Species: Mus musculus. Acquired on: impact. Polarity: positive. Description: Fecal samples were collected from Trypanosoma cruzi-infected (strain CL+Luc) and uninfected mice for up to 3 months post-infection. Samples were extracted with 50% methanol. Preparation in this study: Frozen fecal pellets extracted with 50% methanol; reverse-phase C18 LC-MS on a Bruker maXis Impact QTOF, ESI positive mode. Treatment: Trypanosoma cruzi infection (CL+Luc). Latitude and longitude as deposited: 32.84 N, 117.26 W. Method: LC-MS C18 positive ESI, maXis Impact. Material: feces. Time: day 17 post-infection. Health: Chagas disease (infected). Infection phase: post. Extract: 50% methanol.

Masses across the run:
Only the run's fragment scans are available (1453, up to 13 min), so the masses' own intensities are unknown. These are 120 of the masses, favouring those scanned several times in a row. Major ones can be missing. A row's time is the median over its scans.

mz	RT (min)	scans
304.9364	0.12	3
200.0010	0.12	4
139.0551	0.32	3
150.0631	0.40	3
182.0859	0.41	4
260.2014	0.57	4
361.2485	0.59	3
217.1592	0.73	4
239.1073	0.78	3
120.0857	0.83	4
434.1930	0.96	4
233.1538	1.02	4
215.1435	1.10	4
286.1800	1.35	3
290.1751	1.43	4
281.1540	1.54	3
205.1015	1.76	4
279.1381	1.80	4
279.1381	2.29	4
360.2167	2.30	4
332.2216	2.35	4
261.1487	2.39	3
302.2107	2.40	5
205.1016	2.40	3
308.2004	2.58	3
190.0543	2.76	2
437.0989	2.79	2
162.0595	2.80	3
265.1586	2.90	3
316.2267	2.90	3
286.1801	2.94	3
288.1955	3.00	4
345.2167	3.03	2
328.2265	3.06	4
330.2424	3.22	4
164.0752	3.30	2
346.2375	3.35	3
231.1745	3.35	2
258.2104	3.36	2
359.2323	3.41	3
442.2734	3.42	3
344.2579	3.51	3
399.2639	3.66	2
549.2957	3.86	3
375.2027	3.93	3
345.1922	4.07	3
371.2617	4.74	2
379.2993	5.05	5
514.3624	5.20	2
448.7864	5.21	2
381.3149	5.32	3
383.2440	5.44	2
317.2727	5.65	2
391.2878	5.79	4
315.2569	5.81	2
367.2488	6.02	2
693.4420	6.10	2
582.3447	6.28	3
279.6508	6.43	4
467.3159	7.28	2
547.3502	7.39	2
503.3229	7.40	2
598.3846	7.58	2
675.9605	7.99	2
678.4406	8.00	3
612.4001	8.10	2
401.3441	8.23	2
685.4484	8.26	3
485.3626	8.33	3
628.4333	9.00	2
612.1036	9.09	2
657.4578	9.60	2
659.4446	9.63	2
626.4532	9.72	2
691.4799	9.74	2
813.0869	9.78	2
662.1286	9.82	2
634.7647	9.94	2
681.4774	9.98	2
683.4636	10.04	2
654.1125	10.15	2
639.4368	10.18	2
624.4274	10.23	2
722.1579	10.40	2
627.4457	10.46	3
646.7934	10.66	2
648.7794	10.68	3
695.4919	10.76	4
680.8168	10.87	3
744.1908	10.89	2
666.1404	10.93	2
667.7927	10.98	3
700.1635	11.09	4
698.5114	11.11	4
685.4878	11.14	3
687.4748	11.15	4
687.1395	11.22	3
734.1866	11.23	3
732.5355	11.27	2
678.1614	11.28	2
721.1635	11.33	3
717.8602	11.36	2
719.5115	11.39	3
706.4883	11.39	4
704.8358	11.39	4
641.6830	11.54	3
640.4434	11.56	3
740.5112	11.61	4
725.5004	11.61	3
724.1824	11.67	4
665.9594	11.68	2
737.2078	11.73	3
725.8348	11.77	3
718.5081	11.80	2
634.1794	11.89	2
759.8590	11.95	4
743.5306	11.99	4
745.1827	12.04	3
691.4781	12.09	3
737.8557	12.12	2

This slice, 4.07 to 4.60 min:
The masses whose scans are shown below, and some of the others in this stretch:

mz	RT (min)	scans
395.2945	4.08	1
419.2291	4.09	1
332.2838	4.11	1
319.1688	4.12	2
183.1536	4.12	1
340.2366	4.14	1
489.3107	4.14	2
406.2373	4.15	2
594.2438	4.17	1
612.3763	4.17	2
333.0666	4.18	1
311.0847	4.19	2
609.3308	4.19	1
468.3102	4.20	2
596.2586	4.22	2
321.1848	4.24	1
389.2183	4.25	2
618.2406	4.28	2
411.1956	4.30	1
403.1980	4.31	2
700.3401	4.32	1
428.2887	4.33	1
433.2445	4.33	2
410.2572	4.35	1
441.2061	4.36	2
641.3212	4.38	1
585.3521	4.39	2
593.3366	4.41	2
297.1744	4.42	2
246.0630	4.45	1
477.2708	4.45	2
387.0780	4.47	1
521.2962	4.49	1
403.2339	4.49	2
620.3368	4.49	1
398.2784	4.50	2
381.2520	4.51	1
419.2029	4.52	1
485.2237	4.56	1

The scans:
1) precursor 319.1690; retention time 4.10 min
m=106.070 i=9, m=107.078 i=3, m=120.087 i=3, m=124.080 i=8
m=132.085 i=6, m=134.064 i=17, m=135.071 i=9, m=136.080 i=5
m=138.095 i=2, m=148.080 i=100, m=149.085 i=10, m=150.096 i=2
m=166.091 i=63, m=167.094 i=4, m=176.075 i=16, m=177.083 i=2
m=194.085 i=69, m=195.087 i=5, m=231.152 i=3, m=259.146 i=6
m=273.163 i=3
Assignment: Ion formula C17H23N2O4+; adduct and structure open. This scan alone may not settle the call. Much of the strong signal is not assigned to this ion.

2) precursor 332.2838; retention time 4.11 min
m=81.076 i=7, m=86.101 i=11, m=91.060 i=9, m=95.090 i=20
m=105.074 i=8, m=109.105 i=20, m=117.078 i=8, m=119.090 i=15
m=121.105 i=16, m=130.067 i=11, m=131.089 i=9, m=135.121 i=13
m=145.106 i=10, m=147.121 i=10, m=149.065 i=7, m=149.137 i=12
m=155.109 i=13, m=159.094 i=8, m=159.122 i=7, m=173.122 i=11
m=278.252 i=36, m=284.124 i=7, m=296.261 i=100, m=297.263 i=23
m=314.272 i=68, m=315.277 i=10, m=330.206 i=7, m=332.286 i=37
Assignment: Precursor loses H2O to 314.272, 2 H2O to 296.261, 3 H2O to 278.252. Tentative formulas, best first: C18H38NO4+ 0.73. Top candidate: [M+H]+ of C18H37NO4. Assuming C18H38NO4+: peaks explained: 314.272 C18H36NO3+, 296.261 C18H34NO2+, 278.252 C18H32NO+, 155.109 C9H15O2+. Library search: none.

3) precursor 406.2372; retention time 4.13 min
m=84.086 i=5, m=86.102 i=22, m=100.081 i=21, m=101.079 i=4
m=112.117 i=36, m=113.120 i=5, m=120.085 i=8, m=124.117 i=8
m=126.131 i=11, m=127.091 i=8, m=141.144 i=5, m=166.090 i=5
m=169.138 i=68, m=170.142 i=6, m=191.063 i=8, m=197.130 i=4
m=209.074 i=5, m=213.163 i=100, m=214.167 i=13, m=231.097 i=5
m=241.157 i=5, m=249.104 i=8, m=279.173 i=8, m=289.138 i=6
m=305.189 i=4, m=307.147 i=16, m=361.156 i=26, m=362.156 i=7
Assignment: Best ion formula, uncertain: C21H32N3O5+. This scan alone may not settle the call. Much of the strong signal is not assigned to this ion.

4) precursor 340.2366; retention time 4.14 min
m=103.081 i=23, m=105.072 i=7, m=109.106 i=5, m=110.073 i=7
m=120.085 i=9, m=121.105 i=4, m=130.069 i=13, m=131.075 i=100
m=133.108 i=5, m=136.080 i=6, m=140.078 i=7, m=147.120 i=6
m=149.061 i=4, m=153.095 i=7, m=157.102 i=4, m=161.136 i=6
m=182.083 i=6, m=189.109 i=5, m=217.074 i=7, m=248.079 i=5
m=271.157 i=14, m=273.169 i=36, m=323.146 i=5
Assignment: Best ion formula, uncertain: C15H34NO7+. Another ion of the same compound would help confirm this. (p = 0.72).
Peak formulas, by exact mass: 182.083: C9H12NO3+; 157.102: C12H13+; 149.061: C9H9O2+; 105.072: C8H9+

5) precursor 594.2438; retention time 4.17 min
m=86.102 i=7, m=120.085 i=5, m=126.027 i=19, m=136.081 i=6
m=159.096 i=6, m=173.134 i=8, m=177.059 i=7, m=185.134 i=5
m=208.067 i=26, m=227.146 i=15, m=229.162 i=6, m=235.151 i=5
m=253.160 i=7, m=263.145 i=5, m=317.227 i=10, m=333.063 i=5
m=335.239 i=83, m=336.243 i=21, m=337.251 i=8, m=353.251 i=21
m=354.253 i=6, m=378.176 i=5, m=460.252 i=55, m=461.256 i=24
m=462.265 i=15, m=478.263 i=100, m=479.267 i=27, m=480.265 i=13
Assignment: Likely formula C26H43NO10S2 ([M+H]+, ion C26H44NO10S2+). (p = 0.85). Class: Steroids and steroid derivatives.
Chance of each structure for C26H43NO10S2 [M+H]+: CC(CCC(=O)NCCS(=O)(=O)O)C1CCC2C3C(=O)CC4CC(OS(=O)(=O)O)CCC4(C)C3CC(O)C12C (in silico), p=4%; CC(CCC(=O)NCCS(=O)(=O)O)C1CCC2C3C(OS(=O)(=O)O)CC4CC(=O)CCC4(C)C3CC(O)C12C (in silico), p=3%; CC(CCC(=O)NCCS(=O)(=O)O)C1CCC2C3C(O)CC4CC(=O)CCC4(C)C3CC(OS(=O)(=O)O)C12C (in silico), p=3%; none of these, p=90%
Peak formulas, by exact mass: 335.239: C24H31O+; 333.063: C13H17O8S+; 317.227: C24H29+; 263.145: C19H19O+; 253.160: C18H21O+; 208.067: C7H14NO4S+; 185.134: C14H17+; 177.059: C7H13O3S+; 173.134: C13H17+; 136.081: C5H14NOS+; 120.085: C5H14NS+

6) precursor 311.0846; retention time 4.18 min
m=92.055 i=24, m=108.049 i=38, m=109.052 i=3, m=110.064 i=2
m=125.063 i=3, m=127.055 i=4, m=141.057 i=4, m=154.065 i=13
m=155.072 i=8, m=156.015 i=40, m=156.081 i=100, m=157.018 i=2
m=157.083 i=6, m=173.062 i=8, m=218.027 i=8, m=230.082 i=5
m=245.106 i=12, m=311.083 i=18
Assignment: Likely Sulfadimethoxine, COc1cc(NS(=O)(=O)c2ccc(N)cc2)nc(OC)n1 (C12H14N4O4S, [M+H]+). (p = 0.79). Class: Benzene and substituted derivatives.
Chance of each structure for C12H14N4O4S [M+H]+: Sulfadimethoxine, COc1cc(NS(=O)(=O)c2ccc(N)cc2)nc(OC)n1, p=79%; sulphamoprine, COc1cc(OC)nc(NS(=O)(=O)c2ccc(N)cc2)n1, p=9%; Sulfadoxine, COc1ncnc(NS(=O)(=O)c2ccc(N)cc2)c1OC, p=5%; none of these, p=7%
Peak formulas, by exact mass: 311.083: C12H15N4O4S+ (precursor); 245.106: C12H13N4O2+ (H2O2S lost); 156.081: C11H10N+; 155.072: C8H11O3+; 108.049: C3H10NOS+; 92.055: C3H10NS+

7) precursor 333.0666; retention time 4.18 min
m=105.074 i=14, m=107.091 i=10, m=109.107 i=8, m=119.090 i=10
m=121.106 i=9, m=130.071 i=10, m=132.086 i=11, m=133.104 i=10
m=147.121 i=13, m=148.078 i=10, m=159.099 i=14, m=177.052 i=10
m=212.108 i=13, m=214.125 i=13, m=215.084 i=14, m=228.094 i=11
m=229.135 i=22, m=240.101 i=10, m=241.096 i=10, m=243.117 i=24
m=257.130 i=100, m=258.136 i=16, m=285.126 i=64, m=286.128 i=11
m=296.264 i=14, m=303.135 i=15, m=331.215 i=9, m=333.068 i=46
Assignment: Comes out with scan 6, and together they fit one molecule, C12H14N4O4S, as [M+H]+ there and [M+Na]+ here. That would make the ion C12H14N4NaO4S+.

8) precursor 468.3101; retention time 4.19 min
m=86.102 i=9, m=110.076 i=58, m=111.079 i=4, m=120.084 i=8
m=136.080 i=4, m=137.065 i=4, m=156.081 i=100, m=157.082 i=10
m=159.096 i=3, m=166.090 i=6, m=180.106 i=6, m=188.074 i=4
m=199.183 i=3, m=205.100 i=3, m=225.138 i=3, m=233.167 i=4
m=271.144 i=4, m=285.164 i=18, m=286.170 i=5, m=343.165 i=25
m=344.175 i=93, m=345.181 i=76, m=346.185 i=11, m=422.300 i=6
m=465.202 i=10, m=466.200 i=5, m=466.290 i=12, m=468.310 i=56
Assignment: Best ion formula, uncertain: C24H42N3O6+. This scan alone may not settle the call. Much of the strong signal is not assigned to this ion.

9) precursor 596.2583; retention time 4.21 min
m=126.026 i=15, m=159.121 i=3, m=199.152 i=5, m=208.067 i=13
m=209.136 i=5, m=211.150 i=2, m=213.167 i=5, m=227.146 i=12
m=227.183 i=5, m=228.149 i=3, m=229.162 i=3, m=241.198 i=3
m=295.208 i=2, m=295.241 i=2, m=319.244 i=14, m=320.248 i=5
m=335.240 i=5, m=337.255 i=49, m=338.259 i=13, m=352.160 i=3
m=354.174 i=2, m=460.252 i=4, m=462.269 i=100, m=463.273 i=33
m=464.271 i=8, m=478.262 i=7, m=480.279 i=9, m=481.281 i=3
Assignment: Tentatively 3-Sulfocholyltaurine, CC(CCC(=O)NCCS(=O)(=O)O)C1CCC2C3C(O)CC4CC(OS(=O)(=O)O)CCC4(C)C3CC(O)C12C or a related isomer (C26H45NO10S2, [M+H]+). (p = 0.53). Class: Steroids and steroid derivatives.
Chance of each structure for C26H45NO10S2 [M+H]+: 3-Sulfocholyltaurine, CC(CCC(=O)NCCS(=O)(=O)O)C1CCC2C3C(O)CC4CC(OS(=O)(=O)O)CCC4(C)C3CC(O)C12C, p=40%; CC(CCC(=O)NCCS(=O)(=O)O)C1CCC2C3C(OS(=O)(=O)O)CC4CC(O)CCC4(C)C3CC(O)C12C, p=13%; CC(CCC(=O)NCCS(=O)(=O)O)C1CCC2C3C(OS(=O)(=O)O)C(O)C4CC(O)CCC4(C)C3CCC12C, p=6%; none of these, p=41%
Peak formulas, by exact mass: 209.136: C13H21S+; 199.152: C12H23S+

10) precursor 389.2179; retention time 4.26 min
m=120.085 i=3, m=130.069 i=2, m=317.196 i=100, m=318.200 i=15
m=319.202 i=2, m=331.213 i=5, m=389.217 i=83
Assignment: [M+Na]+ of C17H34O8; best candidate, uncertain: CCCCOCCOCCOCCOCCOCCOCCC(=O)O. This scan alone may not settle the call. (p = 0.64).
Chance of each structure for C17H34O8 [M+Na]+: CCCCOCCOCCOCCOCCOCCOCCC(=O)O, p=64%; none of these, p=36%

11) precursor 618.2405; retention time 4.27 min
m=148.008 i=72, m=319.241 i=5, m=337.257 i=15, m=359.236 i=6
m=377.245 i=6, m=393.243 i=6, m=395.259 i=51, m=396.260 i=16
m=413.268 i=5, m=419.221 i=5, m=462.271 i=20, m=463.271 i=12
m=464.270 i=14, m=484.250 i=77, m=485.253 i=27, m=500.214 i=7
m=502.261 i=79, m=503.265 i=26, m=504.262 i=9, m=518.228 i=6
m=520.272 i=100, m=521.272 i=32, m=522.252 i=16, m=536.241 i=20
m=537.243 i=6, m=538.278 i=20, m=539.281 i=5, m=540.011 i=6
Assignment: Appears at about the same time as scan 9, and the two masses fit one molecule, C26H45NO10S2, as [M+H]+ there and [M+Na]+ here. Tentatively 3-Sulfocholyltaurine, CC(CCC(=O)NCCS(=O)(=O)O)C1CCC2C3C(O)CC4CC(OS(=O)(=O)O)CCC4(C)C3CC(O)C12C or a related isomer (C26H45NO10S2, [M+Na]+). (p = 0.51). Class: Steroids and steroid derivatives.
Chance of each structure for C26H45NO10S2 [M+Na]+: 3-Sulfocholyltaurine, CC(CCC(=O)NCCS(=O)(=O)O)C1CCC2C3C(O)CC4CC(OS(=O)(=O)O)CCC4(C)C3CC(O)C12C, p=13%; CC(CCC(=O)NCCS(=O)(=O)O)C1CCC2C3C(OS(=O)(=O)O)CC4CC(O)CCC4(C)C3CC(O)C12C, p=9%; CC(CCC(=O)NCCS(=O)(=O)O)C1CCC2C3C(OS(=O)(=O)O)C(O)C4CC(O)CCC4(C)C3CCC12C, p=7%; none of these, p=71%
Peak formulas, by exact mass: 520.272: C26H43NNaO6S+ (H2O4S lost); 413.268: C24H38NaO4+; 148.008: C4H6NO3S+

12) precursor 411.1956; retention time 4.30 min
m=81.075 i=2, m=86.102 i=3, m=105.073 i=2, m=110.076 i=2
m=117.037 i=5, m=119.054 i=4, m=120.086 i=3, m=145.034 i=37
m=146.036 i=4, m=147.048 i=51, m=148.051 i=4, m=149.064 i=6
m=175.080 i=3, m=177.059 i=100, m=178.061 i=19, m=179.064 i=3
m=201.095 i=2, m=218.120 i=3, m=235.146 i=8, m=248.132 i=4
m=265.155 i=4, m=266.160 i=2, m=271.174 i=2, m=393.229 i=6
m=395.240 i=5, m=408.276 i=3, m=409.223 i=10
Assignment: Ion formula C23H27N2O5+; adduct and structure open. This scan alone may not settle the call.

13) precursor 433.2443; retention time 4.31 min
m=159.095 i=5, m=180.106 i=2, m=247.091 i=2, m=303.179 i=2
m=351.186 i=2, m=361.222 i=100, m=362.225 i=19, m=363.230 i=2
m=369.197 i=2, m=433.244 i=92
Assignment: Likely formula C19H38O9 ([M+Na]+, ion C19H38NaO9+). (p = 0.72). Class: Carboxylic acids and derivatives.
Chance of each structure for C19H38O9 [M+Na]+: CCCCOCCOCCOCCOCCOCCOCCOCCC(=O)O, p=23%; none of these, p=77%

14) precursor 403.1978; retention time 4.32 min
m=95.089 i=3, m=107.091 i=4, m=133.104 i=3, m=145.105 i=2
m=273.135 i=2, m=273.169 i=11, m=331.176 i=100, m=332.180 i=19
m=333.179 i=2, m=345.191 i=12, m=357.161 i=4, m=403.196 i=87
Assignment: Likely formula C17H32O9 ([M+Na]+, ion C17H32NaO9+). (p = 0.82). Class: Carboxylic acids and derivatives.
Chance of each structure for C17H32O9 [M+Na]+: C=CCOCCOCCOCCOCCOCCOCCOCC(=O)O, p=21%; C=COCCOCCOCCOCCOCCOCCOCCC(=O)O, p=13%; C=CC(=O)OCCOCCOCCOCCOCCOCCOCCO, p=4%; none of these, p=62%

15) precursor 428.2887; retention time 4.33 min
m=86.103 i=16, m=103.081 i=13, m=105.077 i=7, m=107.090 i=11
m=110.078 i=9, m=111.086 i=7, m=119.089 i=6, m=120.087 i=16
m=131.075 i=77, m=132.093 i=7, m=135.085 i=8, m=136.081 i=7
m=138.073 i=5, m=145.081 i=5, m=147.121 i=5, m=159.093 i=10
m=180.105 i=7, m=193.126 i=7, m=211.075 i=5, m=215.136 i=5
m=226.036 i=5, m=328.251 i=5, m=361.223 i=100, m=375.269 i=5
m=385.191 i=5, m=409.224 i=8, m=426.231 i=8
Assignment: Comes out with scan 13, and together they fit one molecule, C19H38O9, as [M+Na]+ there and [M+NH4]+ here. So this ion is probably C19H42NO9+.
Peak formulas, by exact mass: 361.223: C18H33O7+; 328.251: C18H34NO4+; 180.105: C10H14NO2+

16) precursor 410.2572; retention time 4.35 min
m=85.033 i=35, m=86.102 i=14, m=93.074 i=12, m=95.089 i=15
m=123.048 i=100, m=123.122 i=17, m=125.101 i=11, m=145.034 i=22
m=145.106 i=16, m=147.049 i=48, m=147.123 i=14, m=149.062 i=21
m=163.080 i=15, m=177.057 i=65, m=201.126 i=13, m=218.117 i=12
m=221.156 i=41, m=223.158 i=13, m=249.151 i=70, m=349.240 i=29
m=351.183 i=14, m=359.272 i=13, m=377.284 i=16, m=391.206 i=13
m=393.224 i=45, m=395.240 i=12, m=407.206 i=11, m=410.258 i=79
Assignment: Best ion formula, uncertain: C22H36NO6+.

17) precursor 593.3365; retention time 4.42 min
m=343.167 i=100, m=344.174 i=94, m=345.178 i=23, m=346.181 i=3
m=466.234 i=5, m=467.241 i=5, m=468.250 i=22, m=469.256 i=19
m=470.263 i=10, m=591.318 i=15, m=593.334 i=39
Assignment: Likely formula C33H44N4O6 ([M+H]+, ion C33H45N4O6+). (p = 0.88). Class: Tetrapyrroles and derivatives.
Chance of each structure for C33H44N4O6 [M+H]+: CCC1=C(C)C(=O)NC1CC1=NC(=Cc2[nH]c(CC3NC(=O)C(CC)C3C)c(C)c2CCC(=O)O)C(CCC(=O)O)=C1C (in silico), p=12%; CCC=C(C)C(Cc1[nH]c(C=C2N=C(CC3NC(=O)C(C)=C3CC)C(C)=C2CCC(=O)O)c(CCC(=O)O)c1C)NC=O, p=4%; none of these, p=84%
Peak formulas, by exact mass: 593.334: C33H45N4O6+ (precursor); 470.263: C26H36N3O5+; 468.250: C26H34N3O5+; 467.241: C28H35O6+; 466.234: C26H32N3O5+; 343.167: C19H23N2O4+

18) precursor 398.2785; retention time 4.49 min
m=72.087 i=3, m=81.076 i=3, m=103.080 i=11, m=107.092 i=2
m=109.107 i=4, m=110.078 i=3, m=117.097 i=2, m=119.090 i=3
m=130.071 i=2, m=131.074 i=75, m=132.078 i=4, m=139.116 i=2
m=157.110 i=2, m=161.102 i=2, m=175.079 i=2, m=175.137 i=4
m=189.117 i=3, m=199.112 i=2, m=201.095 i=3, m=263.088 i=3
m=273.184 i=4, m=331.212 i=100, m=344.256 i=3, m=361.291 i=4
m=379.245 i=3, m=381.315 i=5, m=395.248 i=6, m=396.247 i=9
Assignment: Best ion formula, uncertain: C18H40NO8+. Another ion of the same compound would help confirm this. (p = 0.83).
Peak formulas, by exact mass: 331.212: C17H31O6+

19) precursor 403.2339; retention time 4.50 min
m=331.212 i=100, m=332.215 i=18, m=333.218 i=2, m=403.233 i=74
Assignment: Likely formula C18H36O8 ([M+Na]+, ion C18H36NaO8+). (p = 0.85)

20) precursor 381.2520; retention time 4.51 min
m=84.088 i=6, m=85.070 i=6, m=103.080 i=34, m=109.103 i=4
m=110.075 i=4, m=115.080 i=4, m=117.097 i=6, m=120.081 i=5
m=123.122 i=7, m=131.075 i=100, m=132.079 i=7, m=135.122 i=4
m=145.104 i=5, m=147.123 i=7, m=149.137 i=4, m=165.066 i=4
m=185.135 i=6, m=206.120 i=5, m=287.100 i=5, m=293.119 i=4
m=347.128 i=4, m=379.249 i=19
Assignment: Elutes with scan 19, and the two masses fit one molecule, C18H36O8, as [M+Na]+ there and [M+H]+ here. So this ion is probably C18H37O8+.

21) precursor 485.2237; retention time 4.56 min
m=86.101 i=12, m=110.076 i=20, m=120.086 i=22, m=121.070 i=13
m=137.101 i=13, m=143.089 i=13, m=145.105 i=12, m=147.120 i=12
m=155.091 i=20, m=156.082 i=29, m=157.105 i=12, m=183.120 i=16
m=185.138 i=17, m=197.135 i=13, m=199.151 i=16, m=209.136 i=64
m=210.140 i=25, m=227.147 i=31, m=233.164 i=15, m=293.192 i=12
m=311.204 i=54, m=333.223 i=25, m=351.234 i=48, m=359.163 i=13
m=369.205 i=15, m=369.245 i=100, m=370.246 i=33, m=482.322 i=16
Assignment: Ion formula C24H37O8S+; adduct and structure open. (p = 0.95). Class: Steroids and steroid derivatives. This scan alone may not settle the call.
Peak formulas, by exact mass: 369.245: C21H37O3S+; 369.205: C23H29O4+; 351.234: C21H35O2S+; 293.192: C21H25O+; 227.147: C13H23OS+; 185.138: C11H21S+; 183.120: C11H19S+; 157.105: C9H17S+; 155.091: C9H15S+; 147.120: C8H19S+; 145.105: C8H17S+; 143.089: C8H15S+; 121.070: C5H13OS+

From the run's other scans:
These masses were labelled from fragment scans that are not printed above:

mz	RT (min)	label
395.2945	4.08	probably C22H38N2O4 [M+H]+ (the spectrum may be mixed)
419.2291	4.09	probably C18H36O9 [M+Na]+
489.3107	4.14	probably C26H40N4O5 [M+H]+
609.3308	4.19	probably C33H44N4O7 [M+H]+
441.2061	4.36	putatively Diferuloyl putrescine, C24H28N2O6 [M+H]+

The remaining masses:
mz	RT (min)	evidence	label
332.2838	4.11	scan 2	not assigned
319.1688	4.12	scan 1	probably C17H23N2O4+ (the spectrum may be mixed)
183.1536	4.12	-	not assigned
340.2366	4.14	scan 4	tentatively C15H34NO7+
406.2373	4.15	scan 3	tentatively C21H32N3O5+ (the spectrum may be mixed)
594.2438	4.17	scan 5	probably C26H43NO10S2 [M+H]+
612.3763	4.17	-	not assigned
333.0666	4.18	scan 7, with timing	probably [M+Na]+ of the molecule that gives 311.0847 (likely Sulfadimethoxine), often an added standard
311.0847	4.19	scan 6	likely Sulfadimethoxine, C12H14N4O4S [M+H]+, often an added standard
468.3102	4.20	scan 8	tentatively C24H42N3O6+ (the spectrum may be mixed)
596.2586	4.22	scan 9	tentatively 3-Sulfocholyltaurine or an isomer, C26H45NO10S2 [M+H]+
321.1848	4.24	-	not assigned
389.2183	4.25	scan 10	tentatively CCCCOCCOCCOCCOCCOCCOCCC(=O)O, C17H34O8 [M+Na]+, usually a lab contaminant
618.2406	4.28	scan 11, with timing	probably [M+Na]+ of the molecule that gives 596.2586 (tentatively 3-Sulfocholyltaurine or an isomer)
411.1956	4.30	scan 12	probably C23H27N2O5+
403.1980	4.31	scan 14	probably C17H32O9 [M+Na]+
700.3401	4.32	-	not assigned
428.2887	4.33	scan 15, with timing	probably [M+NH4]+ of the molecule that gives 433.2445 (C19H38O9), in a PEG-type series, so probably a contaminant
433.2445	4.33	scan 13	probably C19H38O9 [M+Na]+, in a PEG-type series, so probably a contaminant
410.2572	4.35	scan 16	tentatively C22H36NO6+
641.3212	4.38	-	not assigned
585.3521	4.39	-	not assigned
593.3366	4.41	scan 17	probably C33H44N4O6 [M+H]+
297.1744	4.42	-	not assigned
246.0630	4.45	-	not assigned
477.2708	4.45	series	likely a PEG-type polymer or detergent, one of a series with steps of C2H4O
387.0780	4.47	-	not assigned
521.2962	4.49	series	likely a PEG-type polymer or detergent, one of a series with steps of C2H4O
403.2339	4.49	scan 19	probably C18H36O8 [M+Na]+
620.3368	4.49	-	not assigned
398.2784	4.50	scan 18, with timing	probably [M+NH4]+ of the molecule that gives 403.2339 (C18H36O8)
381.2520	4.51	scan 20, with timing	probably [M+H]+ of the molecule that gives 403.2339 (C18H36O8)
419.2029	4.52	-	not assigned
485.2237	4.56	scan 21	probably C24H37O8S+

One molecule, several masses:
- At 4.19 min, 2 masses probably come from one molecule, likely Sulfadimethoxine (C12H14N4O4S), often an added standard: 311.0847 [M+H]+ and 333.0666 [M+Na]+.
- At 4.22 min, 2 masses probably come from one molecule, tentatively 3-Sulfocholyltaurine or an isomer (C26H45NO10S2): 596.2586 [M+H]+ and 618.2406 [M+Na]+.
- At 4.33 min, 2 masses probably come from one molecule, C19H38O9, in a PEG-type series, so probably a contaminant: 433.2445 [M+Na]+ and 428.2887 [M+NH4]+.
- At 4.49 min, 3 masses probably come from one molecule, C18H36O8: 403.2339 [M+Na]+, 381.2520 [M+H]+ and 398.2784 [M+NH4]+.